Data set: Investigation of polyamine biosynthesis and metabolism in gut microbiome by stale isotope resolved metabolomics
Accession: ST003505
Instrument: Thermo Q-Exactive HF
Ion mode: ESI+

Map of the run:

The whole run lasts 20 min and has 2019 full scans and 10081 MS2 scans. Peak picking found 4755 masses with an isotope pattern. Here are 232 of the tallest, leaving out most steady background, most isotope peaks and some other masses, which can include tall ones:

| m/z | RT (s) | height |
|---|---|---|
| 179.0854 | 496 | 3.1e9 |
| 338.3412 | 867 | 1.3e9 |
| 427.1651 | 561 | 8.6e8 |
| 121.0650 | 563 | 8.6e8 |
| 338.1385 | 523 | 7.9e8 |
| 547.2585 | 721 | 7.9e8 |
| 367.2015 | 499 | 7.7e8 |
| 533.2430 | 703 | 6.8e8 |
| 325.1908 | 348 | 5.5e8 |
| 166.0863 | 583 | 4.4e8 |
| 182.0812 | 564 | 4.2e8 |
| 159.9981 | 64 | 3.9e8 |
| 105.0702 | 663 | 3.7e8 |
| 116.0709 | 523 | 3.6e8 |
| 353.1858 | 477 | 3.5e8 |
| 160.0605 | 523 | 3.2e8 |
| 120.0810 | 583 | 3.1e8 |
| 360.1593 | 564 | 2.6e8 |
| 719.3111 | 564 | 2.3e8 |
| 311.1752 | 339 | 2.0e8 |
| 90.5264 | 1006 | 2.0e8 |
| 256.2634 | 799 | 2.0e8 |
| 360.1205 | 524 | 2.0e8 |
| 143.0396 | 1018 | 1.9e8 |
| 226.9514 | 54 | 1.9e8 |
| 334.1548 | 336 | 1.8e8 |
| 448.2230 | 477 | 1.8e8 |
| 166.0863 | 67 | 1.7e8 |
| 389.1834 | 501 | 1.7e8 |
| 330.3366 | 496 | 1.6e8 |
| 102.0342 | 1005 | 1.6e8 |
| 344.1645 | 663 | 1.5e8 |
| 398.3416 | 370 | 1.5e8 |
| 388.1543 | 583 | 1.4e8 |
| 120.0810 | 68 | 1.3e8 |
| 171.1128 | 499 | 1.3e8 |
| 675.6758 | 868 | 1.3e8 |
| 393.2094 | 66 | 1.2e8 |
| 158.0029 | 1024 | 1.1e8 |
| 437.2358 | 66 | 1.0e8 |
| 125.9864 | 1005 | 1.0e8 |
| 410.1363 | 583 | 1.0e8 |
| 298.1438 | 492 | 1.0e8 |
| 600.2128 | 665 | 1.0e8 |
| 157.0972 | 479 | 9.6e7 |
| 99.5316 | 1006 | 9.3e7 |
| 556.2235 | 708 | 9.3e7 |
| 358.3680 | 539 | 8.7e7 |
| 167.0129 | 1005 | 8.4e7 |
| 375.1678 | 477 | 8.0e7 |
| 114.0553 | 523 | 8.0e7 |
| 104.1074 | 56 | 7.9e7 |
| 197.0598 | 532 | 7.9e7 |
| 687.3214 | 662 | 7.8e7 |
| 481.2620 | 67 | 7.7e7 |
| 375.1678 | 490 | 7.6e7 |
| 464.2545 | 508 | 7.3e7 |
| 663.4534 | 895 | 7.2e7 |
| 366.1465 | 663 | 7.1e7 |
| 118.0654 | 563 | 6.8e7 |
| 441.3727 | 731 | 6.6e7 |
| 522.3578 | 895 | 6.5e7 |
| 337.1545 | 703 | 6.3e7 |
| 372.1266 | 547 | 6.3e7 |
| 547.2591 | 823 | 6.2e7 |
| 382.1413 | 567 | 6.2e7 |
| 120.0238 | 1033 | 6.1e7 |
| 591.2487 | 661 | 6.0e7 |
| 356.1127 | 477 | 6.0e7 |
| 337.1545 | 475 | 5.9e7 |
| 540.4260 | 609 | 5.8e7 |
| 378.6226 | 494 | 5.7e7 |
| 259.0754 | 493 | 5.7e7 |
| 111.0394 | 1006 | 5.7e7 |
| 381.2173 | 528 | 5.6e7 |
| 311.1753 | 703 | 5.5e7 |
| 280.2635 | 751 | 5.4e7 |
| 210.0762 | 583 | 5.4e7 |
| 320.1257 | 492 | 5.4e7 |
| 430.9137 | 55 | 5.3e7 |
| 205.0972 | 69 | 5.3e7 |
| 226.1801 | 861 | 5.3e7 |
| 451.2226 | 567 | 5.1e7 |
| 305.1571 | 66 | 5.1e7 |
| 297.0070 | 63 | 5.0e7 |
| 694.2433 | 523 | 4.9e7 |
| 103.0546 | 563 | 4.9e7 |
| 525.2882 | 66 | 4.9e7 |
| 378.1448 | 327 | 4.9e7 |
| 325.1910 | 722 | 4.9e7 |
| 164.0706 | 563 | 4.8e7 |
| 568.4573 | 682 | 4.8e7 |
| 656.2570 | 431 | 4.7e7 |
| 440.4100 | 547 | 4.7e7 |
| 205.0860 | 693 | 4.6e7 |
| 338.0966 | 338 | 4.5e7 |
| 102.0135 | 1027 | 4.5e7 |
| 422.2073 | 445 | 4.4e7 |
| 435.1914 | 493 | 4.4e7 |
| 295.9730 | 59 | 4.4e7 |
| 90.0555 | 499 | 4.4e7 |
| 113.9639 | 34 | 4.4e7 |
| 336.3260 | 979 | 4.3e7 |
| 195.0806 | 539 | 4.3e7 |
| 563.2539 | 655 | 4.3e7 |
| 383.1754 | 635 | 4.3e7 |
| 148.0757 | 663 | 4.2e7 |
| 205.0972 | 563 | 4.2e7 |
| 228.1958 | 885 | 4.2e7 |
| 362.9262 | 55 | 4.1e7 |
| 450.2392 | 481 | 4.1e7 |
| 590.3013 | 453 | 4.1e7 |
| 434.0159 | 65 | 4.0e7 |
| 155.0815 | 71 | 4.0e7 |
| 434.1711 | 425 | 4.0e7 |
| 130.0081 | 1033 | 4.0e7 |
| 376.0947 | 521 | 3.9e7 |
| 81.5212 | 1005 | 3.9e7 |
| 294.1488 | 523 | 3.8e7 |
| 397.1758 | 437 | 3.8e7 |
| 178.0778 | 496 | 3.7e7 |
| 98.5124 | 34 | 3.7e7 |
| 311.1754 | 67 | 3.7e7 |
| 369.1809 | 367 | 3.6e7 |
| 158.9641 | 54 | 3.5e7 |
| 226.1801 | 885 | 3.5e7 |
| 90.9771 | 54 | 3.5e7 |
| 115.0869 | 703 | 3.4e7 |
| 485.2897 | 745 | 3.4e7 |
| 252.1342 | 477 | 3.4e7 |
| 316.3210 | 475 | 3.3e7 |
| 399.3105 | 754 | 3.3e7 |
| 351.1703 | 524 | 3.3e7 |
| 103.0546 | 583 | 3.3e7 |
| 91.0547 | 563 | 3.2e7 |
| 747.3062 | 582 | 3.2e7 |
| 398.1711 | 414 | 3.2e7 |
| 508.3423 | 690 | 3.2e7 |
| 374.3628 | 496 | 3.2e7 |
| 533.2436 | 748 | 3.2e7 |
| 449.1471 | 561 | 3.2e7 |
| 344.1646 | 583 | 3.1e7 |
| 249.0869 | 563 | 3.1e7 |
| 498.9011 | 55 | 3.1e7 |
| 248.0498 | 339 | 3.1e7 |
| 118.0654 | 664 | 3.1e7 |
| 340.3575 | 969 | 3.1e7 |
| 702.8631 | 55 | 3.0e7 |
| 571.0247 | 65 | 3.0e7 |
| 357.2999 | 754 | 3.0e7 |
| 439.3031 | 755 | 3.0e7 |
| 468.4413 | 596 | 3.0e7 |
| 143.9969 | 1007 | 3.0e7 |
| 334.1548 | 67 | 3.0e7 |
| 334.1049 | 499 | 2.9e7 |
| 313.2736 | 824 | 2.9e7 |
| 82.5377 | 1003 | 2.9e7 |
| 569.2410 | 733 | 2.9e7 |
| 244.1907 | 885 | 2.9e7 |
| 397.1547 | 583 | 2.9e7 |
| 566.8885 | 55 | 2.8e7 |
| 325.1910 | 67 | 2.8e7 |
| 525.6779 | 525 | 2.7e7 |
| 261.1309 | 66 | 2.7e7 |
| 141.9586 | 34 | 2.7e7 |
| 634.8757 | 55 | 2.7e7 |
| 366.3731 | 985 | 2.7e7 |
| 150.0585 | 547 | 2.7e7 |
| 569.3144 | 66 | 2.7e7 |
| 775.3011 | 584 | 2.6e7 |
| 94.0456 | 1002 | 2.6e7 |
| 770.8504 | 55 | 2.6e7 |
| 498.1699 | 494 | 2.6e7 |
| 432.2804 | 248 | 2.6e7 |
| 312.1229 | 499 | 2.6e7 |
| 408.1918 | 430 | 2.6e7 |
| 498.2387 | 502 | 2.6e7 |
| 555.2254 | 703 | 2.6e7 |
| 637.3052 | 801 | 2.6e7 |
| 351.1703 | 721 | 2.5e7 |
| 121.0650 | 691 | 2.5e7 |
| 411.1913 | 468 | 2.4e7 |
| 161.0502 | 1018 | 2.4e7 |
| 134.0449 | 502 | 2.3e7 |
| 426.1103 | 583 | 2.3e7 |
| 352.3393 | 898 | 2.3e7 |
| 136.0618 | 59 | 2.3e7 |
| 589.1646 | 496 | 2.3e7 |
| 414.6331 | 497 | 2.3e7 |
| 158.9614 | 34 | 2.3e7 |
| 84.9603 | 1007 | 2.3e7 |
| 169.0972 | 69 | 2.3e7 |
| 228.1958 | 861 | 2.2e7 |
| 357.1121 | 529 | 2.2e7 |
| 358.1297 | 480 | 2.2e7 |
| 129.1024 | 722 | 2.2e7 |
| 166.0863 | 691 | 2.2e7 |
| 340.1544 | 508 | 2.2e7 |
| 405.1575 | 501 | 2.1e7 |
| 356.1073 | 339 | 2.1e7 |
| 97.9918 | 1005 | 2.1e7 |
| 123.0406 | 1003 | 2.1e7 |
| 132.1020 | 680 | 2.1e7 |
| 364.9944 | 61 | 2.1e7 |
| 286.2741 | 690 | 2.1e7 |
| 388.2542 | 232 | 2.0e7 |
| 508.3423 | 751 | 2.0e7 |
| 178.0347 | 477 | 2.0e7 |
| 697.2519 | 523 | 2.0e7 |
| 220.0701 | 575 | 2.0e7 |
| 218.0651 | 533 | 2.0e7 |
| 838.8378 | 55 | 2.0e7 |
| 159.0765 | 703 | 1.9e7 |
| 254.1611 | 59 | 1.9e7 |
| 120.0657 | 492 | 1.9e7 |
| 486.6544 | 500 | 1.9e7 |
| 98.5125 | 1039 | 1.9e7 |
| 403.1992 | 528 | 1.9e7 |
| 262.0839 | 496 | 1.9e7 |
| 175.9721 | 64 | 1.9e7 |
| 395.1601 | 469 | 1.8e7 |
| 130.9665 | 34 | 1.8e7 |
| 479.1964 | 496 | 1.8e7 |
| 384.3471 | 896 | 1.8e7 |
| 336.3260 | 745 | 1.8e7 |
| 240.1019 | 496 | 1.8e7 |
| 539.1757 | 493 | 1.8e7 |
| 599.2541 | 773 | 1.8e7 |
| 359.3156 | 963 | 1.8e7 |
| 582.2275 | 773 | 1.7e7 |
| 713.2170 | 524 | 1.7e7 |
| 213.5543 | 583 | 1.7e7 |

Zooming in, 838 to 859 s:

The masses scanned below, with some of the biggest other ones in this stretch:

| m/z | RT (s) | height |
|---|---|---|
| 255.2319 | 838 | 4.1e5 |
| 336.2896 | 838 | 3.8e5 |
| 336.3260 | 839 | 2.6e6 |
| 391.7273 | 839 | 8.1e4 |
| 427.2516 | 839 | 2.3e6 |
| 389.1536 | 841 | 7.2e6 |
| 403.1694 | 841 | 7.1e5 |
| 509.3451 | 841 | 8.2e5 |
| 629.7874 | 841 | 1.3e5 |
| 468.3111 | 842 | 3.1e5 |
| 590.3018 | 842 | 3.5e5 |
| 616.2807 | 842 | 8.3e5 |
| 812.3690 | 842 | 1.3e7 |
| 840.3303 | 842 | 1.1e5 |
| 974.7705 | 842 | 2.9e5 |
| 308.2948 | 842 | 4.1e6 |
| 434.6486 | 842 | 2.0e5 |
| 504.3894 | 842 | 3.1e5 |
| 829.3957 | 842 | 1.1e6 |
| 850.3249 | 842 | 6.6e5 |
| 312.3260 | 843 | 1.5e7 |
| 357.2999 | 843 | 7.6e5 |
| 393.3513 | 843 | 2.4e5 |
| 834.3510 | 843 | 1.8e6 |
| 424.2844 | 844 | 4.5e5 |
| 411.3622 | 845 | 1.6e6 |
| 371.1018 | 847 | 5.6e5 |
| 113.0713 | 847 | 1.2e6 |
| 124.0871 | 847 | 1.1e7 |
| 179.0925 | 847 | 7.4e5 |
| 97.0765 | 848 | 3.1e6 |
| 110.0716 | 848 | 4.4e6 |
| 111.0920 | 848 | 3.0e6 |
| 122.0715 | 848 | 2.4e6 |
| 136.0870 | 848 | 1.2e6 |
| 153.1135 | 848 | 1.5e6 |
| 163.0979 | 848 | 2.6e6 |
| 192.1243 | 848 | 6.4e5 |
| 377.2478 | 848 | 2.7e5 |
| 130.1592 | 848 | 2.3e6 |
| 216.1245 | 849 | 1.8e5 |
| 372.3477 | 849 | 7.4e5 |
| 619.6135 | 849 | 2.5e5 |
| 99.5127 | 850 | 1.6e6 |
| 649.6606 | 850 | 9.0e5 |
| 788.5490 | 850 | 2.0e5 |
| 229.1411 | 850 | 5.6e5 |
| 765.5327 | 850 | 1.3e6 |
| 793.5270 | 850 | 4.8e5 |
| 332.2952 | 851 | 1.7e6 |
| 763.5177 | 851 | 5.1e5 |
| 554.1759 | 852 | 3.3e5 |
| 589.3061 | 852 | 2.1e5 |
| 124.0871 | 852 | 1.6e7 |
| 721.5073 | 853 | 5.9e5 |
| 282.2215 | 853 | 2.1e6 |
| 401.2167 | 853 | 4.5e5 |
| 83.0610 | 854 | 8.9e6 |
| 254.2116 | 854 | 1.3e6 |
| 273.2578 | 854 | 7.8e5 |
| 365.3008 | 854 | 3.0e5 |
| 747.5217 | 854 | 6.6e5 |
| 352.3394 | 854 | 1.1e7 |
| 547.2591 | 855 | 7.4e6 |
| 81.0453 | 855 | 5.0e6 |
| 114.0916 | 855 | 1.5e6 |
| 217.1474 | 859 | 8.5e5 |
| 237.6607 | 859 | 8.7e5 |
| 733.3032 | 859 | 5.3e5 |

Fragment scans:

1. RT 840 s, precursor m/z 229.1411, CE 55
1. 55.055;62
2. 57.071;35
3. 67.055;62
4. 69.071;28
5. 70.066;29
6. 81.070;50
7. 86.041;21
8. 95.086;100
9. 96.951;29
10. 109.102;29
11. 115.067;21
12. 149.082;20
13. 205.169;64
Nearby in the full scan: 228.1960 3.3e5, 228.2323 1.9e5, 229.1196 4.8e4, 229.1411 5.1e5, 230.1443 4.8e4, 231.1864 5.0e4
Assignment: Small ions: 149.082 C6H13O4+. No confident formula. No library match.

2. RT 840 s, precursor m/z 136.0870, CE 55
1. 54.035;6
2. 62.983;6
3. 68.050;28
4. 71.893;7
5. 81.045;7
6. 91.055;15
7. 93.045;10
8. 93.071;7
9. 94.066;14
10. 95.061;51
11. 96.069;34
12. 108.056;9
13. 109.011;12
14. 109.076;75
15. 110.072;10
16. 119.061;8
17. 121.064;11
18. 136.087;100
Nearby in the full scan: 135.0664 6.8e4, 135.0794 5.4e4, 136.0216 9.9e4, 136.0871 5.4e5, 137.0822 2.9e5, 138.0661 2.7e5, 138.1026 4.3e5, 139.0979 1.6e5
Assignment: Assigned product ions: 109.076 C6H9N2+, 95.061 C5H7N2+, 68.050 C4H6N+. The ion is C7H10N3+. (p = 1.00)

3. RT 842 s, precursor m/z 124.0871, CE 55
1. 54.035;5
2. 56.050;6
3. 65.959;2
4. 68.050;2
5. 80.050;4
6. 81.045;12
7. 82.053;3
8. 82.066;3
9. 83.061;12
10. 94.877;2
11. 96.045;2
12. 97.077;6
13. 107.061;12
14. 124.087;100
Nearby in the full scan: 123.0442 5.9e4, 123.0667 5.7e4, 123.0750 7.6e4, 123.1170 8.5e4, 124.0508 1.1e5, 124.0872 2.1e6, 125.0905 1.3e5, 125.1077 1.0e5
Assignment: Assigned product ions: 107.061 C6H7N2+, 97.077 C5H9N2+, 83.061 C4H7N2+, 81.045 C4H5N2+. The ion is C6H10N3+. (p = 1.00)

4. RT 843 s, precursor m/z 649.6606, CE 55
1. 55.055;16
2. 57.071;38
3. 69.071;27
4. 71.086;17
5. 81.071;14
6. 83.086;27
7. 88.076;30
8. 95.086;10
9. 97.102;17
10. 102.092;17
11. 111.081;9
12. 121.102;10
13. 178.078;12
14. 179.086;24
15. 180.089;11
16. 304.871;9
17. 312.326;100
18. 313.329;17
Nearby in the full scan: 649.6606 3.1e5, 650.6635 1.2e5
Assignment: Small ions: 102.092 C5H12NO+, 97.102 C7H13+, 88.076 C4H10NO+, 83.086 C6H11+, 81.071 C6H9+. No confident formula. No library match.

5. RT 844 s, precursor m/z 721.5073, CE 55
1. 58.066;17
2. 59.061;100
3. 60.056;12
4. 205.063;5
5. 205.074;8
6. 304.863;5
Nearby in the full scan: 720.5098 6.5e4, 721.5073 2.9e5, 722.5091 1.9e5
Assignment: Tentative composition C44H70N2O4P+. Another ion of the same compound would help confirm this. (p = 0.62)

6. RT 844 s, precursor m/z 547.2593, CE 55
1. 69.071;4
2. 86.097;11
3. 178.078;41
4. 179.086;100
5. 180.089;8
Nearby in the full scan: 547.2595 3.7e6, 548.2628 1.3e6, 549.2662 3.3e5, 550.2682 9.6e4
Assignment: Fragments: 179.086 C14H11+, 86.097 C5H12N+, 69.071 C5H9+. Tentative composition C35H35N2O4+. (p = 0.87)

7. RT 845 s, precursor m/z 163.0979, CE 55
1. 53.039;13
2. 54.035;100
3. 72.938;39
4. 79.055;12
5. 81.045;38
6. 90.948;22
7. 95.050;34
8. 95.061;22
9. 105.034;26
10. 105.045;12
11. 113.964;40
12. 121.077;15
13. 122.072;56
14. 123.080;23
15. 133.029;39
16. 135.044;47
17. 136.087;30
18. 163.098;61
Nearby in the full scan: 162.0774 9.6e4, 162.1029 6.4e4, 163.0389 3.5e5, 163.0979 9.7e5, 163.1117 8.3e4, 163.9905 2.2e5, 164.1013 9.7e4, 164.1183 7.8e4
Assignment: Assigned ions: 136.087 C7H10N3+, 122.072 C6H8N3+, 121.077 C7H9N2+, 95.061 C5H7N2+, 81.045 C4H5N2+, 54.035 C3H4N+. The ion is C8H11N4+. (p = 0.99)

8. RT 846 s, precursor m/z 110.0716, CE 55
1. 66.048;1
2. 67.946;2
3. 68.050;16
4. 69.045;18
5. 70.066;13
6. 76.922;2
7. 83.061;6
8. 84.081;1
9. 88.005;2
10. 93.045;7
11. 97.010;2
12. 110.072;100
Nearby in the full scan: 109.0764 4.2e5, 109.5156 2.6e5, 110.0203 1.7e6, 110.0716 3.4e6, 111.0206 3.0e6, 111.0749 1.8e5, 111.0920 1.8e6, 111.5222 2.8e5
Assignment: Assigned ions: 69.045 C3H5N2+, 68.050 C4H6N+. The ion is C5H8N3+. (p = 1.00)

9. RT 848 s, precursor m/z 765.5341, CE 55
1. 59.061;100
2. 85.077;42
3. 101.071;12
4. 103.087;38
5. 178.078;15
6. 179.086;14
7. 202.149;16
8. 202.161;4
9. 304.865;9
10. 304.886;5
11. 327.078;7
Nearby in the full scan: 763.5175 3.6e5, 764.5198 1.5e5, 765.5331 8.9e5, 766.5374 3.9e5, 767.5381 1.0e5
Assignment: Small ions: 103.087 C4H11N2O+, 101.071 C4H9N2O+, 85.077 C4H9N2+. No confident formula. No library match.

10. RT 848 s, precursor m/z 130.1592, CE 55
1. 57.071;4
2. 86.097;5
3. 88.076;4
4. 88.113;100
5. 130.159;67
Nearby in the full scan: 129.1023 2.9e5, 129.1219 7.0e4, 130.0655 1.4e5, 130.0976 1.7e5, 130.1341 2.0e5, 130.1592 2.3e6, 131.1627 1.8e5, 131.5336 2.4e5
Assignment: Assigned ions: 88.113 C5H14N+, 86.097 C5H12N+, 57.071 C4H9+. The ion is C8H20N+. (p = 1.00) Class: Organonitrogen compounds.

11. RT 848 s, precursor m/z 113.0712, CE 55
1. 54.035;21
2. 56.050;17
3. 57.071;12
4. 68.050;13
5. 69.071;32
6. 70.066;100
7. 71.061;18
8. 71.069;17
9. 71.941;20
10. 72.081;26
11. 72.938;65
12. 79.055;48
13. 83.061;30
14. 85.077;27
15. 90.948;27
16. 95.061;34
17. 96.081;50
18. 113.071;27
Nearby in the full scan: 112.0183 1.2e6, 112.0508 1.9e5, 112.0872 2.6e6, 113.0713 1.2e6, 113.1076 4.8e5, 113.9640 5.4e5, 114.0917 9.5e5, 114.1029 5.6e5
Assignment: Precursor loses H2O to 95.061, CO to 85.077, CH2O to 83.061, HNCO to 70.066. Peaks explained: 95.061 C5H7N2+, 85.077 C4H9N2+, 83.061 C4H7N2+, 70.066 C4H8N+. Tentative composition C5H9N2O+.

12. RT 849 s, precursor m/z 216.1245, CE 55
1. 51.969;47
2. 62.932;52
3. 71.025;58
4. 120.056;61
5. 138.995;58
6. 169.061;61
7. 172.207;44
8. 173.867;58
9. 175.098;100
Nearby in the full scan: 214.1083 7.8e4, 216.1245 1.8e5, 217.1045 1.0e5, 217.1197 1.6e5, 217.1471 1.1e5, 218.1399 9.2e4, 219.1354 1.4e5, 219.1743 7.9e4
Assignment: The ion is C11H14N5+. Another ion of the same compound would help confirm this. Much of the strong signal is not assigned to this ion.

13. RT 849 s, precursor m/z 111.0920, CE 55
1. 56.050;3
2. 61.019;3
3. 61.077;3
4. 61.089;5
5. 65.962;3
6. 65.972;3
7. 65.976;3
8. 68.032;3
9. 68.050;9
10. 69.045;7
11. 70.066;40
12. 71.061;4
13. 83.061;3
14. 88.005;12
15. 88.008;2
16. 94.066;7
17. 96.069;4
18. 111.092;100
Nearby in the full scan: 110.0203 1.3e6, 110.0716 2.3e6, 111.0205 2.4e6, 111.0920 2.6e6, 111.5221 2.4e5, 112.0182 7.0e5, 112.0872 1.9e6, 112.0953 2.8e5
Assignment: Peaks explained: 94.066 C6H8N+, 70.066 C4H8N+, 69.045 C3H5N2+, 68.050 C4H6N+. The ion is C6H11N2+. (p = 1.00)

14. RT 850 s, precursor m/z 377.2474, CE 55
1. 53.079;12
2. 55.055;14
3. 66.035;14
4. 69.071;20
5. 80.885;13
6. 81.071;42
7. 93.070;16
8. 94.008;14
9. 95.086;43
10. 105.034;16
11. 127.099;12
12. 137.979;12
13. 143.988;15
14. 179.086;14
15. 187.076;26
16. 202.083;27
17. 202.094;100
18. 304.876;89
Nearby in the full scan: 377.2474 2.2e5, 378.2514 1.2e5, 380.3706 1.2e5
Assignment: Small ions: 95.086 C7H11+, 93.070 C7H9+, 81.071 C6H9+. No confident formula. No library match.

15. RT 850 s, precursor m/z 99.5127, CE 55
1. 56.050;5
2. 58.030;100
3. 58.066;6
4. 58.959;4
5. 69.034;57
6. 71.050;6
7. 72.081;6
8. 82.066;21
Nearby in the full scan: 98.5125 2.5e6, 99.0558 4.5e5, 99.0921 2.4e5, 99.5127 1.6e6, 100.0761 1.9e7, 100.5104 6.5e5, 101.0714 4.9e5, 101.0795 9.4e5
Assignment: No confident formula. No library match. The spectrum may be mixed.

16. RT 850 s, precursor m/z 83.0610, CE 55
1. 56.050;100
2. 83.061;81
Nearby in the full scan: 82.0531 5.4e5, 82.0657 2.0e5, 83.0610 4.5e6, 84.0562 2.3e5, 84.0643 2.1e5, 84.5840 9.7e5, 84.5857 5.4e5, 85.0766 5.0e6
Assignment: Precursor loses HCN to 56.050. C4H7N2+; most likely C4H6N2 as [M+H]+. No structure assigned. (p = 0.83).
Chance of each structure for C4H6N2 [M+H]+: Fomepizole, Cc1cn[nH]c1: 0.29; 4-methylimidazole, Cc1cnc[nH]1: 0.08; 1-Methylimidazole, Cn1ccnc1: 0.08; 2-Methylimidazole, Cc1ncc[nH]1: 0.04; other: 0.51

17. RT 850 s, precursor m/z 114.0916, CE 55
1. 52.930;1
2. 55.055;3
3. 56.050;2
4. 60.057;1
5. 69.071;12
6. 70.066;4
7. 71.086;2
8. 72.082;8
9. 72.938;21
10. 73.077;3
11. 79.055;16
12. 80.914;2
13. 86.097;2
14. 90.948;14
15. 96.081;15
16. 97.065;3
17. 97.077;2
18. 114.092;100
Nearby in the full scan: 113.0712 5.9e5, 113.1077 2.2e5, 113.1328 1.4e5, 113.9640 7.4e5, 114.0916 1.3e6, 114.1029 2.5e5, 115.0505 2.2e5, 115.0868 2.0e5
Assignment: Precursor loses H2O to 96.081, H2O + NH3 to 79.055, C2H2O to 72.082, CH3NO to 69.071. Peaks explained: 96.081 C6H10N+, 79.055 C6H7+. C6H12NO+; most likely C6H11NO as [M+H]+. No structure assigned. (p = 0.73).
Chance of each structure: Caprolactam, OC1=NCCCCC1 as [M+H]+: 0.45; Aminocaproic acid, NCCCCCC(=O)O as [M+H-H2O]+: 0.04; other: 0.51

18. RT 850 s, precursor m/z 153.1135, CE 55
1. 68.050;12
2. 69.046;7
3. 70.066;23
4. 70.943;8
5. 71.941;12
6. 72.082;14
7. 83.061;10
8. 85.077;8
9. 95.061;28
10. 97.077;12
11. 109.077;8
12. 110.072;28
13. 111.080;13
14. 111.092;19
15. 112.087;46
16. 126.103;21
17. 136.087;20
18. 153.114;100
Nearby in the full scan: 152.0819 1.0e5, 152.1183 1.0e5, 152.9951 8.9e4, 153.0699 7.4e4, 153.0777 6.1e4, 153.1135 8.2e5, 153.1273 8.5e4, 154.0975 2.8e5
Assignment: Peaks explained: 112.087 C5H10N3+, 95.061 C5H7N2+. The ion is C7H13N4+. (p = 0.98)

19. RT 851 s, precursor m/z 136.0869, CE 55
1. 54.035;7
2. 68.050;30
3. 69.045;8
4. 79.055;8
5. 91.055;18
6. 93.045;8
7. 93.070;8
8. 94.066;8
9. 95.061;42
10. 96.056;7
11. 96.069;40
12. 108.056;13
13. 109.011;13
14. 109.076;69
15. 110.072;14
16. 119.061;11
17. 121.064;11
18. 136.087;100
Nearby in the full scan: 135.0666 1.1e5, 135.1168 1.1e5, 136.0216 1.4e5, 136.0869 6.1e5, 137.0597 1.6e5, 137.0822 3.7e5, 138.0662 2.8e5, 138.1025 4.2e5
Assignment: Fragments: 110.072 C5H8N3+, 109.076 C6H9N2+, 95.061 C5H7N2+, 68.050 C4H6N+. The ion is C7H10N3+. (p = 1.00)

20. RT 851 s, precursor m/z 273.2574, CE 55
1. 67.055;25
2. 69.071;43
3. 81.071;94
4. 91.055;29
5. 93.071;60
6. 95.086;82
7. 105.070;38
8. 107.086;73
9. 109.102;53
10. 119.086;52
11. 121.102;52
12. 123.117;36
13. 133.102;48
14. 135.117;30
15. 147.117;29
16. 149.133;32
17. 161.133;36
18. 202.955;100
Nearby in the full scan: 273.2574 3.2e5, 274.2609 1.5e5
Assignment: Fragment formulas: 107.086 C8H11+, 95.086 C7H11+, 93.071 C7H9+, 81.071 C6H9+. The ion is C20H33+. (p = 1.00)

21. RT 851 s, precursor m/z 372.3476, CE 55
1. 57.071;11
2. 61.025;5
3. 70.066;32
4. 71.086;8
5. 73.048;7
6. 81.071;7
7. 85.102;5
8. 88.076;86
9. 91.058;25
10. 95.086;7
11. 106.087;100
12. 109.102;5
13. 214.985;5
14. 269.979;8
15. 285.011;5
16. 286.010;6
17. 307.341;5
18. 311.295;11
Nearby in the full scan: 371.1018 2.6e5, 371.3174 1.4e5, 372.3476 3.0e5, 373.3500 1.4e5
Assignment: C22H46NO3+; most likely C22H45NO3 as [M+H]+. No structure assigned. (p = 0.85) Class: Fatty Acyls.

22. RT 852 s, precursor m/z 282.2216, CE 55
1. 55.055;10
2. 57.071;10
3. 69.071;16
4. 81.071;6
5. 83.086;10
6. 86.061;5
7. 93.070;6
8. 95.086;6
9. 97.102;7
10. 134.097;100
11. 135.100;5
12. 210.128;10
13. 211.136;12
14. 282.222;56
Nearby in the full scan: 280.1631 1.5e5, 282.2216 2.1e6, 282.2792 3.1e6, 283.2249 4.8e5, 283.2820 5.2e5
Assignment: Peaks explained: 210.128 C15H16N+, 134.097 C9H12N+, 83.086 C6H11+, 69.071 C5H9+, 57.071 C4H9+, 55.055 C4H7+. The ion is C20H28N+. (p = 1.00).
Chance of each structure for C20H27N [M+H]+: DBDPA, CC(C)(C)c1ccc(Nc2ccc(C(C)(C)C)cc2)cc1: 0.10; N-phenyl-4-(2,4,4-trimethylpentan-2-yl)aniline, CC(C)(C)CC(C)(C)c1ccc(Nc2ccccc2)cc1: 0.05; other: 0.85

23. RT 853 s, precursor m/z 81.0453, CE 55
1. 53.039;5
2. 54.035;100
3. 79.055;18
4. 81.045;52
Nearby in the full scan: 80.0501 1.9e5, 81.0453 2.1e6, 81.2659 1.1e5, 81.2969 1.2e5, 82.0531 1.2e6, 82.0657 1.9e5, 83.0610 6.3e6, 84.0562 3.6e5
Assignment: Precursor loses HCN to 54.035. No confident formula. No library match.

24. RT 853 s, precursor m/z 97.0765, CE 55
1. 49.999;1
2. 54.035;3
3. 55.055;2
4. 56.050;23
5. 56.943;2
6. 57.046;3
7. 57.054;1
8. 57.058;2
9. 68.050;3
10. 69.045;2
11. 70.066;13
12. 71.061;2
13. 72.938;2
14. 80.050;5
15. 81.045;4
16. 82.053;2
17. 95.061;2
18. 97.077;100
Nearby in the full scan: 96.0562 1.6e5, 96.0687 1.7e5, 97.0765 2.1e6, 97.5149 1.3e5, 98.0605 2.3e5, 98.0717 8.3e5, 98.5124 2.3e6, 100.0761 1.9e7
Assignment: Fragments: 70.066 C4H8N+, 56.050 C3H6N+. The ion is C5H9N2+. (p = 1.00)

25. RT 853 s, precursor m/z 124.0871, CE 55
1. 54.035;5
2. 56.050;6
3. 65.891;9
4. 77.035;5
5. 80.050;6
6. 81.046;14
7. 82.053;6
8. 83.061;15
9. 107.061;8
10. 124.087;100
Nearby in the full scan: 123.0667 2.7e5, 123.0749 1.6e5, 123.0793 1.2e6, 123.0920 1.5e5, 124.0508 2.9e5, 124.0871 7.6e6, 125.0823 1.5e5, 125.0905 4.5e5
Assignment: Fragment formulas: 107.061 C6H7N2+, 83.061 C4H7N2+, 81.046 C4H5N2+, 56.050 C3H6N+. The ion is C6H10N3+. (p = 1.00)

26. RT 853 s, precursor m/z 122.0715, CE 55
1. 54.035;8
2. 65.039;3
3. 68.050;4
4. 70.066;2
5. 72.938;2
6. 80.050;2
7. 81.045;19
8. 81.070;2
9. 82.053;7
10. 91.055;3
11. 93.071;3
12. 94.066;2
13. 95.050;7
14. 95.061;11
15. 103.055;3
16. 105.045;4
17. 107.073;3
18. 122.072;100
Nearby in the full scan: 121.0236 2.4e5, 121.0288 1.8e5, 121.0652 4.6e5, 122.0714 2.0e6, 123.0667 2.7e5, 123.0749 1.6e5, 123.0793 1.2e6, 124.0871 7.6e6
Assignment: Assigned ions: 105.045 C6H5N2+, 95.061 C5H7N2+, 81.045 C4H5N2+, 68.050 C4H6N+, 65.039 C5H5+, 54.035 C3H4N+. The ion is C6H8N3+. (p = 1.00) Class: Azoles.

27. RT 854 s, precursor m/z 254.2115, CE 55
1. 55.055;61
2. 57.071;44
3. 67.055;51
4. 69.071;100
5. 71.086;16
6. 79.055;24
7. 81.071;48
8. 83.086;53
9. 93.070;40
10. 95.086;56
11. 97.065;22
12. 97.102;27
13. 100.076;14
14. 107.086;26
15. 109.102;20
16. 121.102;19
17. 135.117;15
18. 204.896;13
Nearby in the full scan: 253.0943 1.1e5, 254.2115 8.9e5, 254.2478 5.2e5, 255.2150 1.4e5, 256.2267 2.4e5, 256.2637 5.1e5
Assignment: Fragments: 95.086 C7H11+, 83.086 C6H11+, 81.071 C6H9+, 69.071 C5H9+, 67.055 C5H7+, 55.055 C4H7+. The ion is C15H28NO2+. (p = 0.99)

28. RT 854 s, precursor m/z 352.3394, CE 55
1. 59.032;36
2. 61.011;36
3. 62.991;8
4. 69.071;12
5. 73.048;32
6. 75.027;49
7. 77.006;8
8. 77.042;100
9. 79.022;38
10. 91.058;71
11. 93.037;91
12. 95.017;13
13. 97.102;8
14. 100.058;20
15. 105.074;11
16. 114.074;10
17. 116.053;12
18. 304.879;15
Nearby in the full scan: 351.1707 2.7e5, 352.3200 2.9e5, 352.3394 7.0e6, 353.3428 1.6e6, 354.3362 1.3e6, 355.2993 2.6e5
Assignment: Small ions: 97.102 C7H13+. No confident formula. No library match.

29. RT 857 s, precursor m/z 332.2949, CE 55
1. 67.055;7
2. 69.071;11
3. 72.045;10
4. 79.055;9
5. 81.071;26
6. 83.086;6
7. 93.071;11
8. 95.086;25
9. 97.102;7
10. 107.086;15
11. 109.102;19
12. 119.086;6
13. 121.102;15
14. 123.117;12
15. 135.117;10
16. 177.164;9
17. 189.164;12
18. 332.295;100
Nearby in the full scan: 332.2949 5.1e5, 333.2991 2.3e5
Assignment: Assigned ions: 121.102 C9H13+, 109.102 C8H13+, 95.086 C7H11+, 81.071 C6H9+. The ion is C22H38NO+. (p = 1.00)

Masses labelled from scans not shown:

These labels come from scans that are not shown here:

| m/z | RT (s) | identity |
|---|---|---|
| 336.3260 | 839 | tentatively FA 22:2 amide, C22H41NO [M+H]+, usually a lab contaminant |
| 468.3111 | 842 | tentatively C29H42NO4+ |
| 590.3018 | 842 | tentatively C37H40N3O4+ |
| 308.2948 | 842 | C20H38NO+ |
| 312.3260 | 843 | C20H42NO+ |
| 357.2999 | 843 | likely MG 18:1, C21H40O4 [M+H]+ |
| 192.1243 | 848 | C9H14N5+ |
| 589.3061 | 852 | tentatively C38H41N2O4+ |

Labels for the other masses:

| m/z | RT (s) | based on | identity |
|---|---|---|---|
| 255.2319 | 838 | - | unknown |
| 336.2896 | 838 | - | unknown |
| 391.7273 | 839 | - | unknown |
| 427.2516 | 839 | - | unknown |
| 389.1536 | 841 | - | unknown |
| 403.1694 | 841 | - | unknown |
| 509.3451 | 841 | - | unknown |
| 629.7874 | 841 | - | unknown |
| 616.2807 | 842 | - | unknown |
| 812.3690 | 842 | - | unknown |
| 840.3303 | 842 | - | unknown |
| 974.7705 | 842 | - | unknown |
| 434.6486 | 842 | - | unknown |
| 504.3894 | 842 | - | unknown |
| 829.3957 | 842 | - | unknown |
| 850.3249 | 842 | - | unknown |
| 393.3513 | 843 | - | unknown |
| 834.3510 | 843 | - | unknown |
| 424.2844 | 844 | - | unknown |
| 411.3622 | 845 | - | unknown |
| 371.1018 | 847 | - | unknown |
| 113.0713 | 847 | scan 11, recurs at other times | tentatively C5H9N2O+ (perhaps background, or a peak's tail) |
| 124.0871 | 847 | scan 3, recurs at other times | C6H10N3+ (perhaps background, or a peak's tail) |
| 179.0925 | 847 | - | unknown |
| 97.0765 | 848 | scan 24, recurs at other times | C5H9N2+ (perhaps background, or a peak's tail) |
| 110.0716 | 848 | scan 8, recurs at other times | C5H8N3+ (perhaps background, or a peak's tail) |
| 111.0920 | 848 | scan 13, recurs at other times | C6H11N2+ (perhaps background, or a peak's tail) |
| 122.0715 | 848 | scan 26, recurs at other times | C6H8N3+ (perhaps background, or a peak's tail) |
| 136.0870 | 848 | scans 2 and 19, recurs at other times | C7H10N3+ (perhaps background, or a peak's tail) |
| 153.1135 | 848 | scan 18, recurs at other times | C7H13N4+ (perhaps background, or a peak's tail) |
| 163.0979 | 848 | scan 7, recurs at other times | C8H11N4+ (perhaps background, or a peak's tail) |
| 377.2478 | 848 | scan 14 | unknown |
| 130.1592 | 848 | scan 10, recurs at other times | C8H20N+ (perhaps background, or a peak's tail) |
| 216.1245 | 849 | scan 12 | probably C11H14N5+ (the spectrum may be mixed) |
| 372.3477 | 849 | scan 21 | probably C22H45NO3 [M+H]+ |
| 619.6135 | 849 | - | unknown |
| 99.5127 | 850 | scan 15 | unknown |
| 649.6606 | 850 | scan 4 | unknown |
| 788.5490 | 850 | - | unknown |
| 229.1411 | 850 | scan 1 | unknown |
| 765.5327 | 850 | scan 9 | unknown |
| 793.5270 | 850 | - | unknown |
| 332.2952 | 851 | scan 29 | C22H38NO+ |
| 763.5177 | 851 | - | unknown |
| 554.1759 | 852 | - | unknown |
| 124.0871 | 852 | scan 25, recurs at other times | C6H10N3+ (perhaps background, or a peak's tail) |
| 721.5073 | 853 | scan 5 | tentatively C44H70N2O4P+ |
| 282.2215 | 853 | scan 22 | C20H28N+ |
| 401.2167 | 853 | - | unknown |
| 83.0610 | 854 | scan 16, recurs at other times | probably C4H6N2 [M+H]+ (perhaps background, or a peak's tail) |
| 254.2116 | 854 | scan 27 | C15H28NO2+ |
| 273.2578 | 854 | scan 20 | C20H33+ |
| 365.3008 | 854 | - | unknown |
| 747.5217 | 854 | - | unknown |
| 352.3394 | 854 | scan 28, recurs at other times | unknown (perhaps background, or a peak's tail) |
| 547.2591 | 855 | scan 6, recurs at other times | tentatively C35H35N2O4+ (perhaps background, or a peak's tail) |
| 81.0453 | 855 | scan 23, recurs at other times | unknown (perhaps background, or a peak's tail) |
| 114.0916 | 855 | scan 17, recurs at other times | probably C6H11NO [M+H]+ (perhaps background, or a peak's tail) |
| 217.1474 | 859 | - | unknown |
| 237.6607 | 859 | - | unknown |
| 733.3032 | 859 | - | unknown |